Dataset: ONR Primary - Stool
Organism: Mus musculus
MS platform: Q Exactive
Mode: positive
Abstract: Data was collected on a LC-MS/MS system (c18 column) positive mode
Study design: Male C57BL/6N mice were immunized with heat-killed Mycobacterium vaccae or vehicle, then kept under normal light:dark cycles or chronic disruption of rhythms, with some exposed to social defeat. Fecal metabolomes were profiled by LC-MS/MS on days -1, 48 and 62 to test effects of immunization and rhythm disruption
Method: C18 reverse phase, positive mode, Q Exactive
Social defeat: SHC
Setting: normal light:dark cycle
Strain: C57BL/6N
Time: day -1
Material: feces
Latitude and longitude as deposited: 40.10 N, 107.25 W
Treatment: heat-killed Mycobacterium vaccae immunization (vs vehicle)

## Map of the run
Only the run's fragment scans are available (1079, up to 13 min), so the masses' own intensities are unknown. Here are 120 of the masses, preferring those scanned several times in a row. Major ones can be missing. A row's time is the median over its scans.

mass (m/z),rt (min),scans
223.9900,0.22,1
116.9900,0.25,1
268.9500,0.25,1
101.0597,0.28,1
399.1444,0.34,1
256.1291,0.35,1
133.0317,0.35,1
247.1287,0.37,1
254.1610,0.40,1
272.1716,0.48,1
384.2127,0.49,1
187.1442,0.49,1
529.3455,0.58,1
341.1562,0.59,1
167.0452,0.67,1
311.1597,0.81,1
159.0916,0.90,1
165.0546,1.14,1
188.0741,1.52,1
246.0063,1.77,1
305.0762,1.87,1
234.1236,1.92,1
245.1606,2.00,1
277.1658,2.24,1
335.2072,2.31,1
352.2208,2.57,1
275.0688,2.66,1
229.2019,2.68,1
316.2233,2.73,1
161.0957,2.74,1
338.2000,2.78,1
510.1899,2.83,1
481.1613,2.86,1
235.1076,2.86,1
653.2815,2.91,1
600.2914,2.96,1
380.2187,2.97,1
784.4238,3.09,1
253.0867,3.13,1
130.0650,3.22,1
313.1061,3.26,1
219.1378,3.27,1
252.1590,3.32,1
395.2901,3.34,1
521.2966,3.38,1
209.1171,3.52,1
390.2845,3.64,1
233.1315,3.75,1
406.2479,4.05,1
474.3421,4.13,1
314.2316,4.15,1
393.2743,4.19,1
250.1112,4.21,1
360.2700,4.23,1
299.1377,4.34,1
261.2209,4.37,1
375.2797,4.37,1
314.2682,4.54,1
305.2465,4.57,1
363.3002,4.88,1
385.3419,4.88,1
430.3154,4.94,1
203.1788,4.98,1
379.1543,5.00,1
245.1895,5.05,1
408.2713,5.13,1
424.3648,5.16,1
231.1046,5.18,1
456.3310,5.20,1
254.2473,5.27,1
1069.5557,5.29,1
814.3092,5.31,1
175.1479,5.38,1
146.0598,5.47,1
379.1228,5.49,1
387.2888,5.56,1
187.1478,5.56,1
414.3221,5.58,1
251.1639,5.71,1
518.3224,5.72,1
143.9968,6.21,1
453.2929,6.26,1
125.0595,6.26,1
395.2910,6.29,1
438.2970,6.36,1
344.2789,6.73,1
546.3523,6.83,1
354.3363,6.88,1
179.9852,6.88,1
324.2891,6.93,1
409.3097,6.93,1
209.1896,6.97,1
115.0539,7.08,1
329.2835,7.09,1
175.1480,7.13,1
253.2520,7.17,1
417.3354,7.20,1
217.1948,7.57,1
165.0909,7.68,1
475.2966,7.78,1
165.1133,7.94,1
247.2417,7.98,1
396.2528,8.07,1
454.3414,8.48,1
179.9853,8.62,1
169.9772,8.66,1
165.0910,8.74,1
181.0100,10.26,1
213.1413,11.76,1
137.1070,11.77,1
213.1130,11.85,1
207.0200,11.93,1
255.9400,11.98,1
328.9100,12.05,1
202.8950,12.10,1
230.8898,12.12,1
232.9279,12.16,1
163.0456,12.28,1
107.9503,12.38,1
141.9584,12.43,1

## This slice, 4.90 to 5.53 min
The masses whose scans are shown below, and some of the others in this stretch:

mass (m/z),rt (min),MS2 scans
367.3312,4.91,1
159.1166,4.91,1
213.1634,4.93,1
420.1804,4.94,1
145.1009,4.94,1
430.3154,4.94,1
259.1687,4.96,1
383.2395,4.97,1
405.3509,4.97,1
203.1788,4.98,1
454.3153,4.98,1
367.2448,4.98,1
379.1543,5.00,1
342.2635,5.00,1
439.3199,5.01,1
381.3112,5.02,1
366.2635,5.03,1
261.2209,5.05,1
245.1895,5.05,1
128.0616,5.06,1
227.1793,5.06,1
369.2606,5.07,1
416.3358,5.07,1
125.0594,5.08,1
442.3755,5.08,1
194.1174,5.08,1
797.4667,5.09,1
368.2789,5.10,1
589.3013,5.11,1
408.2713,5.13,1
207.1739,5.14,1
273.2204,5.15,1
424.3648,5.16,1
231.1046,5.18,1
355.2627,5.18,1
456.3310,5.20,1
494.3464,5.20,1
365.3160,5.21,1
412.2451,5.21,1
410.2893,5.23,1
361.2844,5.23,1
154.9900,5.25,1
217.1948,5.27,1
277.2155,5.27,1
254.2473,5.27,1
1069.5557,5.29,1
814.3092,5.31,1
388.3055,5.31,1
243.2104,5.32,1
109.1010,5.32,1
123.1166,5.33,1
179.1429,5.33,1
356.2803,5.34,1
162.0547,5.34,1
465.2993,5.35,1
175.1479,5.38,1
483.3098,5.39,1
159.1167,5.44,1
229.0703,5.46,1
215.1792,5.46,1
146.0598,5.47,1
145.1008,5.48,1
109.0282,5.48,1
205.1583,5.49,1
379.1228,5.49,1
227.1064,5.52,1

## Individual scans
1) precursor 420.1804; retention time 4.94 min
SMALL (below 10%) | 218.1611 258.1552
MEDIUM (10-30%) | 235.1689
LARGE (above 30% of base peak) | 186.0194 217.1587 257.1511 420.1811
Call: Ion C20H31NNaO5S+, likely [M+Na]+ of C20H31NO5S; structure open.
Fragment ions:
- m/z 217.1587 C15H21O+
- m/z 235.1689 C15H23O2+
- m/z 257.1511 C15H22NaO2+
- m/z 420.1811 C20H31NNaO5S+ (precursor)

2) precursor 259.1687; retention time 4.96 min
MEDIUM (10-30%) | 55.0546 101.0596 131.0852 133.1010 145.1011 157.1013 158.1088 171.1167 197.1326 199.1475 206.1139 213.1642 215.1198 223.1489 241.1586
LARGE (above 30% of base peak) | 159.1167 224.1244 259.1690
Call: The ion is C17H23O2+.
Fragment ions:
- m/z 55.0546 C4H7+
- m/z 101.0596 C5H9O2+
- m/z 131.0852 C10H11+
- m/z 133.1010 C10H13+
- m/z 145.1011 C11H13+
- m/z 157.1013 C12H13+
- m/z 158.1088 C12H14+•
- m/z 159.1167 C12H15+
- m/z 171.1167 C13H15+
- m/z 197.1326 C15H17+
- m/z 199.1475 C15H19+
- m/z 213.1642 C16H21+
- m/z 223.1489 C17H19+
- m/z 241.1586 C17H21O+
- m/z 259.1690 C17H23O2+ (precursor)

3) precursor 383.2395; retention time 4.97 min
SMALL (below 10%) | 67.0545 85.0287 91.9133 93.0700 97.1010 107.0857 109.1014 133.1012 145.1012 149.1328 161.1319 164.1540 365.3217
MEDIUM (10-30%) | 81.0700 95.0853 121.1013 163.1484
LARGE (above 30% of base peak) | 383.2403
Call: Tentative formulas, best first: C19H36NaO6+, score 0.09. Low-mass fragments fit 163.1484 C12H19+, 161.1319 C12H17+, 149.1328 C11H17+, 145.1012 C11H13+, 133.1012 C10H13+, 121.1013 C9H13+, 109.1014 C8H13+, 107.0857 C8H11+, 97.1010 C7H13+, 95.0853 C7H11+, 93.0700 C7H9+, 85.0287 C4H5O2+, 81.0700 C6H9+, 67.0545 C5H7+.

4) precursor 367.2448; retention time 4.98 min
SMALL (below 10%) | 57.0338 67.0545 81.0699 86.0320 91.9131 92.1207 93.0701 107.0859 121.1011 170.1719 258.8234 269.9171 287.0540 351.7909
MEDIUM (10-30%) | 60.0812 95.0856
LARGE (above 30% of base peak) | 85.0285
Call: Tentatively bempedoic acid, CC(C)(CCCCCC(O)CCCCCC(C)(C)C(=O)O)C(=O)O or a related isomer (C19H36O5, [M+Na]+). This scan alone may not settle the call.
Fragment ions:
- m/z 67.0545 C5H7+
- m/z 81.0699 C6H9+
- m/z 85.0285 C4H5O2+
- m/z 93.0701 C7H9+
- m/z 95.0856 C7H11+
- m/z 121.1011 C9H13+

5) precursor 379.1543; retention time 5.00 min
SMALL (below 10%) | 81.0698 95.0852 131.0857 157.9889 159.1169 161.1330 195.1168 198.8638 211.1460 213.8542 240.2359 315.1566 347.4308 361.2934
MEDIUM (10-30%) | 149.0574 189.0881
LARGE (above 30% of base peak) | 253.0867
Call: Low-mass fragments fit 161.1330 C12H17+, 159.1169 C12H15+.

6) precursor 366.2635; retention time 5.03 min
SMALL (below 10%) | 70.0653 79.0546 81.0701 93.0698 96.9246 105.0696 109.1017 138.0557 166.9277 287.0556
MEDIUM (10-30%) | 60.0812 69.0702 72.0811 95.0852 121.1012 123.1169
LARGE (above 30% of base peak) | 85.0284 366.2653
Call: The ion is C21H36NO4+. Class: Fatty Acyls.
Fragment ions:
- m/z 60.0812 C3H10N+
- m/z 69.0702 C5H9+
- m/z 70.0653 C4H8N+
- m/z 72.0811 C4H10N+
- m/z 79.0546 C6H7+
- m/z 81.0701 C6H9+
- m/z 85.0284 C4H5O2+
- m/z 93.0698 C7H9+
- m/z 95.0852 C7H11+
- m/z 105.0696 C8H9+
- m/z 109.1017 C8H13+
- m/z 121.1012 C9H13+
- m/z 123.1169 C9H15+
- m/z 138.0557 C7H8NO2+
- m/z 366.2653 C21H36NO4+ (precursor)

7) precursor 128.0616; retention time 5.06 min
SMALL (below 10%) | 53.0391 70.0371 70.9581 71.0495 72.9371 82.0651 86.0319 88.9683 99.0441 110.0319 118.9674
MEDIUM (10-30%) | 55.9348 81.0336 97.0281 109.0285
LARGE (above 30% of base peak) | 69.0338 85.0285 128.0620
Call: Likely inorganic or metal-containing ion. This scan alone may not settle the call.

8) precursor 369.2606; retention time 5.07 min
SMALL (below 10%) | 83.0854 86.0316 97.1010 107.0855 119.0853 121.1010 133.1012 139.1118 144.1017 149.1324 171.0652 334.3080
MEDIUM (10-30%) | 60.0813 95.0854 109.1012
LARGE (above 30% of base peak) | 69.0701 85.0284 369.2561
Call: Low-mass fragments fit 121.1010 C9H13+, 109.1012 C8H13+, 107.0855 C8H11+, 97.1010 C7H13+, 95.0854 C7H11+, 85.0284 C4H5O2+, 69.0701 C5H9+, 60.0813 C3H10N+. Often a marker: 85.0284 (the acylcarnitine marker); isomers are possible.

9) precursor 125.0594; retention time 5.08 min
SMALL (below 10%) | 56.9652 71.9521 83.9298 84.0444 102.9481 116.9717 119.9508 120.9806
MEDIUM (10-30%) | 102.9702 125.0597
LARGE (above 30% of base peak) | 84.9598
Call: Best ion formula, uncertain: C7H9O2+. The call may need more than this one scan. Some main peaks are unassigned, so the spectrum may be mixed.

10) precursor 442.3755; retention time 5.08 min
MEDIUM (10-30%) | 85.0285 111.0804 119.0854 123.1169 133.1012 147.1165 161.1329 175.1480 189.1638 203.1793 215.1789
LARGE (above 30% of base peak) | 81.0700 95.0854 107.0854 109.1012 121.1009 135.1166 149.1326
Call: The ion is C30H49O2+. What was isolated is the M+1 isotope of that ion.

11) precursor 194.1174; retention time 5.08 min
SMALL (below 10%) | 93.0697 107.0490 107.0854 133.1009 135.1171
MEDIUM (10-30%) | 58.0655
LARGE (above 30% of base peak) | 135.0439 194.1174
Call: [M]+ of C11H16NO2; best candidate, uncertain: (4-carboxyphenyl)methyl-trimethylazanium, C[N+](C)(C)Cc1ccc(C(=O)O)cc1.
Chance of each structure for C11H16NO2 [M]+:
- (4-carboxyphenyl)methyl-trimethylazanium, C[N+](C)(C)Cc1ccc(C(=O)O)cc1 (0.57)
- (3-carboxyphenyl)methyl-trimethylazanium, C[N+](C)(C)Cc1cccc(C(=O)O)c1 (0.06)
- other (0.37)
Fragment ions:
- m/z 58.0655 C3H8N+
- m/z 93.0697 C7H9+
- m/z 107.0854 C8H11+
- m/z 135.0439 C8H7O2+
- m/z 194.1174 C11H16NO2+ (precursor)

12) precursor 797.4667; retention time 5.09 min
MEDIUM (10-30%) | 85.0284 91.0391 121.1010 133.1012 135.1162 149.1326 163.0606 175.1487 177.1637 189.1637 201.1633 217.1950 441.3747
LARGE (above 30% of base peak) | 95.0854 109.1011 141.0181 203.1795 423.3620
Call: Tentatively Soyasaponin III, CC1(C)CC(O)C2(C)CCC3(C)C(=CCC4C5(C)CCC(OC6OC(C(=O)O)C(O)C(O)C6OC6OC(CO)C(O)C(O)C6O)C(C)(CO)C5CCC43C)C2C1 or a related isomer (C42H68O14, [M+H]+).
Chance of each structure for C42H68O14 [M+H]+:
- Soyasaponin III, CC1(C)CC(O)C2(C)CCC3(C)C(=CCC4C5(C)CCC(OC6OC(C(=O)O)C(O)C(O)C6OC6OC(CO)C(O)C(O)C6O)C(C)(CO)C5CCC43C)C2C1 (0.29)
- other (0.71)
Fragment ions:
- m/z 85.0284 C4H5O2+
- m/z 91.0391 C3H7O3+
- m/z 95.0854 C7H11+
- m/z 109.1011 C8H13+
- m/z 121.1010 C9H13+
- m/z 133.1012 C10H13+
- m/z 135.1162 C10H15+
- m/z 141.0181 C6H5O4+
- m/z 149.1326 C11H17+
- m/z 163.0606 C6H11O5+
- m/z 175.1487 C13H19+
- m/z 177.1637 C13H21+
- m/z 189.1637 C14H21+
- m/z 201.1633 C15H21+
- m/z 203.1795 C15H23+
- m/z 217.1950 C16H25+
- m/z 423.3620 C30H47O+

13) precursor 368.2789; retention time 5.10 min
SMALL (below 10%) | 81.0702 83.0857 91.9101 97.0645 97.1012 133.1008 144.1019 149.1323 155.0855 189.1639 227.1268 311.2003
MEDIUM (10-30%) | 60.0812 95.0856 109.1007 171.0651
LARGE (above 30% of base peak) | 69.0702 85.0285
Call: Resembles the [M+H]+ spectrum of CAR 18:2 (m/z 424.3421); the precursor differs by -C4H8. Likely C21H37NO4, observed as [M+H]+. Reads as C4H8 fewer (shorter chain). The link is tentative.
Fragment ions:
- m/z 60.0812 C3H10N+
- m/z 69.0702 C5H9+
- m/z 81.0702 C6H9+
- m/z 83.0857 C6H11+
- m/z 85.0285 C4H5O2+
- m/z 95.0856 C7H11+
- m/z 97.1012 C7H13+
- m/z 109.1007 C8H13+
- m/z 144.1019 C7H14NO2+
- m/z 189.1639 C14H21+

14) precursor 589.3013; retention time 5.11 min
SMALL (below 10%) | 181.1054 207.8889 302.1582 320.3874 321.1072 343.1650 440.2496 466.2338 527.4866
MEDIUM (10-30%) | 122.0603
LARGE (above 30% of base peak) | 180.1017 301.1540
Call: Ion C33H41N4O6+, likely [M+H]+ of C33H40N4O6; structure open.
Chance of each structure for C33H40N4O6 [M+H]+:
- C=CC1=C(C)C(Cc2[nH]c(Cc3[nH]c(CC4NC(=O)C(C)=C4C=C)c(C)c3CCC(=O)O)c(CCC(=O)O)c2C)NC1=O (0.23)
- CCC1=C(C)C(=O)NC1=Cc1[nH]c(Cc2[nH]c(C=C3NC(=O)C(C)=C3CC)c(C)c2CCC(=O)O)c(CCC(=O)O)c1C (0.03)
- C=CC1=C(C)C(Cc2[nH]c(Cc3[nH]c(CC4NC(=O)C(C=C)=C4C)c(C)c3CCC(=O)O)c(CCC(=O)O)c2C)NC1=O (in silico) (0.03)
- other (0.71)
Fragment ions:
- m/z 122.0603 C7H8NO+
- m/z 180.1017 C10H14NO2+
- m/z 301.1540 C17H21N2O3+

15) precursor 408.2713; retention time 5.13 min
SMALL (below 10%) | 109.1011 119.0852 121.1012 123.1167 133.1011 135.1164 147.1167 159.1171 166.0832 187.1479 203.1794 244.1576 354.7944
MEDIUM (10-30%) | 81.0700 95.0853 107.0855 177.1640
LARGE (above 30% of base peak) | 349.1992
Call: The ion is C21H39NNaO5+. Another ion of the same compound would help confirm this.
Fragment ions:
- m/z 81.0700 C6H9+
- m/z 95.0853 C7H11+
- m/z 107.0855 C8H11+
- m/z 109.1011 C8H13+
- m/z 119.0852 C9H11+
- m/z 121.1012 C9H13+
- m/z 123.1167 C9H15+
- m/z 133.1011 C10H13+
- m/z 135.1164 C10H15+
- m/z 147.1167 C11H15+
- m/z 159.1171 C12H15+
- m/z 166.0832 C7H13NNaO2+
- m/z 177.1640 C13H21+
- m/z 187.1479 C14H19+
- m/z 203.1794 C15H23+
- m/z 349.1992 C18H30NaO5+

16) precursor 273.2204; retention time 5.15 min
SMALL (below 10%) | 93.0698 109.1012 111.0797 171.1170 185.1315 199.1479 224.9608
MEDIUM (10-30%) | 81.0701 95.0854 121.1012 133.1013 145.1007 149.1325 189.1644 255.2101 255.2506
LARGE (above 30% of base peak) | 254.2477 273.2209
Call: The ion is C19H29O+.
Fragment ions:
- m/z 81.0701 C6H9+
- m/z 93.0698 C7H9+
- m/z 95.0854 C7H11+
- m/z 109.1012 C8H13+
- m/z 111.0797 C7H11O+
- m/z 121.1012 C9H13+
- m/z 133.1013 C10H13+
- m/z 145.1007 C11H13+
- m/z 149.1325 C11H17+
- m/z 171.1170 C13H15+
- m/z 185.1315 C14H17+
- m/z 189.1644 C14H21+
- m/z 199.1479 C15H19+
- m/z 255.2101 C19H27+
- m/z 273.2209 C19H29O+ (precursor)

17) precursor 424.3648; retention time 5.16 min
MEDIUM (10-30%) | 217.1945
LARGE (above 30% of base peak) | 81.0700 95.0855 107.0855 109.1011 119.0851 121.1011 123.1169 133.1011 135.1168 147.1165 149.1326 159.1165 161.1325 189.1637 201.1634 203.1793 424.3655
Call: Low-mass fragments fit 161.1325 C12H17+, 159.1165 C12H15+, 149.1326 C11H17+, 147.1165 C11H15+, 135.1168 C10H15+, 133.1011 C10H13+, 123.1169 C9H15+, 121.1011 C9H13+, 119.0851 C9H11+, 109.1011 C8H13+, 107.0855 C8H11+, 95.0855 C7H11+, 81.0700 C6H9+.

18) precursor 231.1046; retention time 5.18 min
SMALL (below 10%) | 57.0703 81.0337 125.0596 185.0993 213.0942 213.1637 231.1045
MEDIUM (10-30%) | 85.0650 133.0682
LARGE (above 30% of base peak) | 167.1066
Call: Best ion formula, uncertain: C11H19O3S+.
Fragment ions:
- m/z 57.0703 C4H9+
- m/z 81.0337 C5H5O+
- m/z 85.0650 C5H9O+
- m/z 125.0596 C7H9O2+
- m/z 133.0682 C6H13OS+
- m/z 167.1066 C10H15O2+
- m/z 185.0993 C10H17OS+
- m/z 231.1045 C11H19O3S+ (precursor)

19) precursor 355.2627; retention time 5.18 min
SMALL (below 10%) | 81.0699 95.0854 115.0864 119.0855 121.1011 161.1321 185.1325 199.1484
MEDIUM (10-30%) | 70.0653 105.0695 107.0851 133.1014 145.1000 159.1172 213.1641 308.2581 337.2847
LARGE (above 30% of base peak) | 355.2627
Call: Low-mass fragments fit 161.1321 C12H17+, 159.1172 C12H15+, 133.1014 C10H13+, 121.1011 C9H13+, 119.0855 C9H11+, 115.0864 C5H11N2O+, 107.0851 C8H11+, 105.0695 C8H9+, 95.0854 C7H11+, 81.0699 C6H9+, 70.0653 C4H8N+. Often a marker: 70.0653 (proline immonium); isomers are possible.

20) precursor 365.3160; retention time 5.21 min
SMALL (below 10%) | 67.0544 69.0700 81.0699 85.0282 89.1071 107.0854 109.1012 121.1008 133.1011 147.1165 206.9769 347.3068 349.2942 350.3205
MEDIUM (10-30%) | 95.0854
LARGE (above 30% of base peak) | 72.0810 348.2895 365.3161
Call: A weak lead: FA 18:3;O amide of putrescine, C22H40N2O2, [M+H]+.
Fragment ions:
- m/z 67.0544 C5H7+
- m/z 69.0700 C5H9+
- m/z 72.0810 C4H10N+
- m/z 81.0699 C6H9+
- m/z 89.1071 C4H13N2+
- m/z 95.0854 C7H11+
- m/z 107.0854 C8H11+
- m/z 109.1012 C8H13+
- m/z 121.1008 C9H13+
- m/z 133.1011 C10H13+
- m/z 348.2895 C22H38NO2+
- m/z 365.3161 C22H41N2O2+ (precursor)

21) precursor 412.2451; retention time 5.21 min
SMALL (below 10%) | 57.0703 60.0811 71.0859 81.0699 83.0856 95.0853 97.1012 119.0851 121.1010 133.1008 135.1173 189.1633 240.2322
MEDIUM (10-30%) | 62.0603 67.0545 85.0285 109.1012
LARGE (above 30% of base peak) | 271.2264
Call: [M+H]+ of LPE 13:0, C18H38NO7P (rule-based lipid annotation).
Fragment ions:
- m/z 62.0603 C2H8NO+
- m/z 67.0545 C5H7+
- m/z 71.0859 C5H11+
- m/z 81.0699 C6H9+
- m/z 83.0856 C6H11+
- m/z 85.0285 C4H5O2+
- m/z 95.0853 C7H11+
- m/z 109.1012 C8H13+
- m/z 121.1010 C9H13+
- m/z 133.1008 C10H13+
- m/z 189.1633 C14H21+
- m/z 271.2264 C16H31O3+

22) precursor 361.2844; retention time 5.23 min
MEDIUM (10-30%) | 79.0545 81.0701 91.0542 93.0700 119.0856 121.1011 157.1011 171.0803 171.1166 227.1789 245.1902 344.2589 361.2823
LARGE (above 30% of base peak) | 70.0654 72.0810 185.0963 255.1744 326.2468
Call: Tentative formulas, best first: C22H37N2O2+, score 0.97. If right, neutral C22H36N2O2, [M+H]+. Under C22H37N2O2+: fragment formulas: 344.2589 C22H34NO2+, 326.2468 C22H32NO+, 245.1902 C17H25O+, 227.1789 C17H23+, 185.0963 C13H13O+, 171.1166 C13H15+, 171.0803 C12H11O+, 157.1011 C12H13+, 121.1011 C9H13+, 119.0856 C9H11+, 93.0700 C7H9+, 91.0542 C7H7+, 81.0701 C6H9+, 79.0545 C6H7+, 72.0810 C4H10N+, 70.0654 C4H8N+. Mass differences fit NH3 to 344.2589, H2O + NH3 to 326.2468.

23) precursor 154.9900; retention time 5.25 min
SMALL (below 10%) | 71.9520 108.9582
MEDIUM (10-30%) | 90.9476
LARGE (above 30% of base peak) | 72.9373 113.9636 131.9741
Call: Likely inorganic or metal-containing ion.

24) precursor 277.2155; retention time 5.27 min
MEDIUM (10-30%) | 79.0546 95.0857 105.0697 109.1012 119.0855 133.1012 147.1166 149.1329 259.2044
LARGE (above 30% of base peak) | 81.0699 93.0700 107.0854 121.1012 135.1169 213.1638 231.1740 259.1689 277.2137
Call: Mass differences fit H2O to 259.2044, C2H6O to 231.1740. Low-mass fragments fit 149.1329 C11H17+, 147.1166 C11H15+, 135.1169 C10H15+, 133.1012 C10H13+, 121.1012 C9H13+, 119.0855 C9H11+, 109.1012 C8H13+, 107.0854 C8H11+, 105.0697 C8H9+, 95.0857 C7H11+, 93.0700 C7H9+, 81.0699 C6H9+, 79.0546 C6H7+.

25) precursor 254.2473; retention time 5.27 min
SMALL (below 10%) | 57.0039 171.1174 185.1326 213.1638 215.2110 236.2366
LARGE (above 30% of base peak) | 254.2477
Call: The ion is C16H32NO+. This scan alone may not settle the call.

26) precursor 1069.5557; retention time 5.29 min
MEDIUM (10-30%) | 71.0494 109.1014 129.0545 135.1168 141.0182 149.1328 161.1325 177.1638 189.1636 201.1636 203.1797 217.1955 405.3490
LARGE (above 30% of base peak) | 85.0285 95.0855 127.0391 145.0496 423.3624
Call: Likely Soyasaponin bg, CC1=C(O)C(=O)CC(OC2CC(C)(C)CC3C4=CCC5C6(C)CCC(OC7OC(C(=O)O)C(O)C(O)C7OC7OC(CO)C(O)C(O)C7OC7OC(C)C(O)C(O)C7O)C(C)(CO)C6CCC5(C)C4(C)CCC23C)O1 or a close isomer (C54H84O21, [M+H]+).
Chance of each structure:
- Soyasaponin bg, CC1=C(O)C(=O)CC(OC2CC(C)(C)CC3C4=CCC5C6(C)CCC(OC7OC(C(=O)O)C(O)C(O)C7OC7OC(CO)C(O)C(O)C7OC7OC(C)C(O)C(O)C7O)C(C)(CO)C6CCC5(C)C4(C)CCC23C)O1 as [M+H]+ (0.21)
- Primulic acid, CC1OC(OC2C(OC3CCC4(C)C(CCC5(C)C4CC=C4C6CC(C)(C)CCC6(CO)C(O)CC45C)C3(C)C)OC(C(=O)O)C(OC3OC(COC4OC(CO)C(O)C(O)C4O)C(O)C(O)C3O)C2O)C(O)C(O)C1O as [M+H-2H2O]+ (0.03)
- other (0.76)
Fragment ions:
- m/z 71.0494 C4H7O+
- m/z 85.0285 C4H5O2+
- m/z 95.0855 C7H11+
- m/z 109.1014 C8H13+
- m/z 127.0391 C6H7O3+
- m/z 129.0545 C6H9O3+
- m/z 135.1168 C10H15+
- m/z 141.0182 C6H5O4+
- m/z 145.0496 C6H9O4+
- m/z 149.1328 C11H17+
- m/z 161.1325 C12H17+
- m/z 177.1638 C13H21+
- m/z 189.1636 C14H21+
- m/z 201.1636 C15H21+
- m/z 203.1797 C15H23+
- m/z 217.1955 C16H25+
- m/z 423.3624 C30H47O+

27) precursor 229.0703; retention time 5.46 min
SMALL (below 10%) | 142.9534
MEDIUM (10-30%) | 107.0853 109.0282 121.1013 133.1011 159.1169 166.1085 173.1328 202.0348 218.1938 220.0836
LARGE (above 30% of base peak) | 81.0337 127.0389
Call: Best ion formula, uncertain: C10H13O6+.
Chance of each structure for C10H12O6 [M+H]+:
- [(2S,6R)-6-acetyloxy-5-oxo-2H-pyran-2-yl]methyl acetate, CC(=O)OCC1C=CC(=O)C(OC(C)=O)O1 (0.13)
- CC(=O)OC1=COC(OC(C)=O)C(C)C1=O (0.05)
- (5-acetyloxy-2,5-dimethyl-4-oxofuran-3-yl) acetate, CC(=O)OC1=C(C)OC(C)(OC(C)=O)C1=O (0.05)
- other (0.77)
Fragment ions:
- m/z 81.0337 C5H5O+
- m/z 107.0853 C8H11+
- m/z 109.0282 C6H5O2+
- m/z 127.0389 C6H7O3+

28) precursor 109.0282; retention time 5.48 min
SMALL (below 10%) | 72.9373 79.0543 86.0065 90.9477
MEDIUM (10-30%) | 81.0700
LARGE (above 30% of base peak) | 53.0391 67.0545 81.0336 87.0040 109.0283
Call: Tentatively 5-Hydroxymethyl-2-furancarboxaldehyde, O=Cc1ccc(CO)o1 or a related isomer (C6H6O3, [M+H-H2O]+).
Chance of each structure:
- 5-Hydroxymethyl-2-furancarboxaldehyde, O=Cc1ccc(CO)o1 as [M+H-H2O]+ (0.20)
- 1,4-benzoquinone, O=C1C=CC(=O)C=C1 as [M+H]+ (0.04)
- other (0.76)
Fragment ions:
- m/z 53.0391 C4H5+
- m/z 81.0336 C5H5O+
- m/z 109.0283 C6H5O2+ (precursor)

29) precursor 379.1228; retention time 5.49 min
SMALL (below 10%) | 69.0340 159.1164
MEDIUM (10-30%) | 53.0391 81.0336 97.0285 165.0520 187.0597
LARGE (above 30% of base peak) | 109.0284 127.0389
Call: The ion is C15H23O11+.
Fragment ions:
- m/z 53.0391 C4H5+
- m/z 69.0340 C4H5O+
- m/z 81.0336 C5H5O+
- m/z 97.0285 C5H5O2+
- m/z 109.0284 C6H5O2+
- m/z 127.0389 C6H7O3+
- m/z 159.1164 C12H15+
- m/z 187.0597 C8H11O5+

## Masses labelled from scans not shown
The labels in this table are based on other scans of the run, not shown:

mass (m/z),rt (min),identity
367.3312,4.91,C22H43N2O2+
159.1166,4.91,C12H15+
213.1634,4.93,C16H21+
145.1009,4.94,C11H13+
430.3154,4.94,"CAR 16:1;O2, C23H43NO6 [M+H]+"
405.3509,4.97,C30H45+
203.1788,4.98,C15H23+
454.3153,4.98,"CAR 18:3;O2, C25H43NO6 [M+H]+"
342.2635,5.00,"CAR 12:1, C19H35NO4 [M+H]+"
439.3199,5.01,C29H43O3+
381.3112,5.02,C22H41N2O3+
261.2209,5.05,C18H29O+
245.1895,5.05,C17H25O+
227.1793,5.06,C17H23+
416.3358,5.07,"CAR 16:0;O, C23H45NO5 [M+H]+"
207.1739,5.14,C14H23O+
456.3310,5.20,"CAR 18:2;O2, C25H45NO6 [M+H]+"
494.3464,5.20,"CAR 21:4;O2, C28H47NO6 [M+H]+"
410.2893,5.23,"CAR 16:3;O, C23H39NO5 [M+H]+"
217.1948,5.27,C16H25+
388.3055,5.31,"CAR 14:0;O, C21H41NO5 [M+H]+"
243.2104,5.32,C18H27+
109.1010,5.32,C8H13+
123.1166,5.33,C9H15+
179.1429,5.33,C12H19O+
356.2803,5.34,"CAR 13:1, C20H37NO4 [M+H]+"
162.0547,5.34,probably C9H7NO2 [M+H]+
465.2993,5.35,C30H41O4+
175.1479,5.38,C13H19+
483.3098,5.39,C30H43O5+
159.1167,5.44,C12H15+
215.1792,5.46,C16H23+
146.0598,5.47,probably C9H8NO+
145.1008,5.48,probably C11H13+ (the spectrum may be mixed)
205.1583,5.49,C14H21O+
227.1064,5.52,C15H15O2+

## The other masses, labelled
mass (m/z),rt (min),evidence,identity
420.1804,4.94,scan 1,probably C20H31NO5S [M+Na]+
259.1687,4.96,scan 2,C17H23O2+
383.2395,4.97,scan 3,no label
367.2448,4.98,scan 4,"tentatively bempedoic acid or an isomer, C19H36O5 [M+Na]+"
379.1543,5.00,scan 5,no label
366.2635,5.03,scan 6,C21H36NO4+
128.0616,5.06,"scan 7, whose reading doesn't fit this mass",no label
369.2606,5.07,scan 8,no label
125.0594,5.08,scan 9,tentatively C7H9O2+ (the spectrum may be mixed)
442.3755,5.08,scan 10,perhaps an isotope peak of C30H49O2+
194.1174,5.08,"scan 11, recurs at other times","tentatively (4-carboxyphenyl)methyl-trimethylazanium, C11H16NO2 [M]+, usually a lab contaminant (perhaps background, or a peak's tail)"
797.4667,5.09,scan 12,"tentatively Soyasaponin III or an isomer, C42H68O14 [M+H]+"
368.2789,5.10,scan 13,probably C21H37NO4 [M+H]+
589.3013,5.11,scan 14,probably C33H40N4O6 [M+H]+
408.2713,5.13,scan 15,probably C21H39NNaO5+
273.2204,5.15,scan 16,C19H29O+
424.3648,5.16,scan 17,no label
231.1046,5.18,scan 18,tentatively C11H19O3S+
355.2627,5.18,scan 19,no label
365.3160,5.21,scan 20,"tentatively FA 18:3;O amide of putrescine, C22H40N2O2 [M+H]+"
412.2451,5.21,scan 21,"LPE 13:0, C18H38NO7P [M+H]+"
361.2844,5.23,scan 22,no label
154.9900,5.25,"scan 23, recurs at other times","probably an inorganic or metal-containing ion (perhaps background, or a peak's tail)"
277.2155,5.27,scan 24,no label
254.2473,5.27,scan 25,probably C16H32NO+
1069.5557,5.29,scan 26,"likely Soyasaponin bg or an isomer, C54H84O21 [M+H]+"
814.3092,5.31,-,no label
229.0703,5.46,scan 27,tentatively C10H13O6+
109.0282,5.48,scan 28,"tentatively 5-Hydroxymethyl-2-furancarboxaldehyde or an isomer, C6H6O3 [M+H-H2O]+"
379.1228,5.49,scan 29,C15H23O11+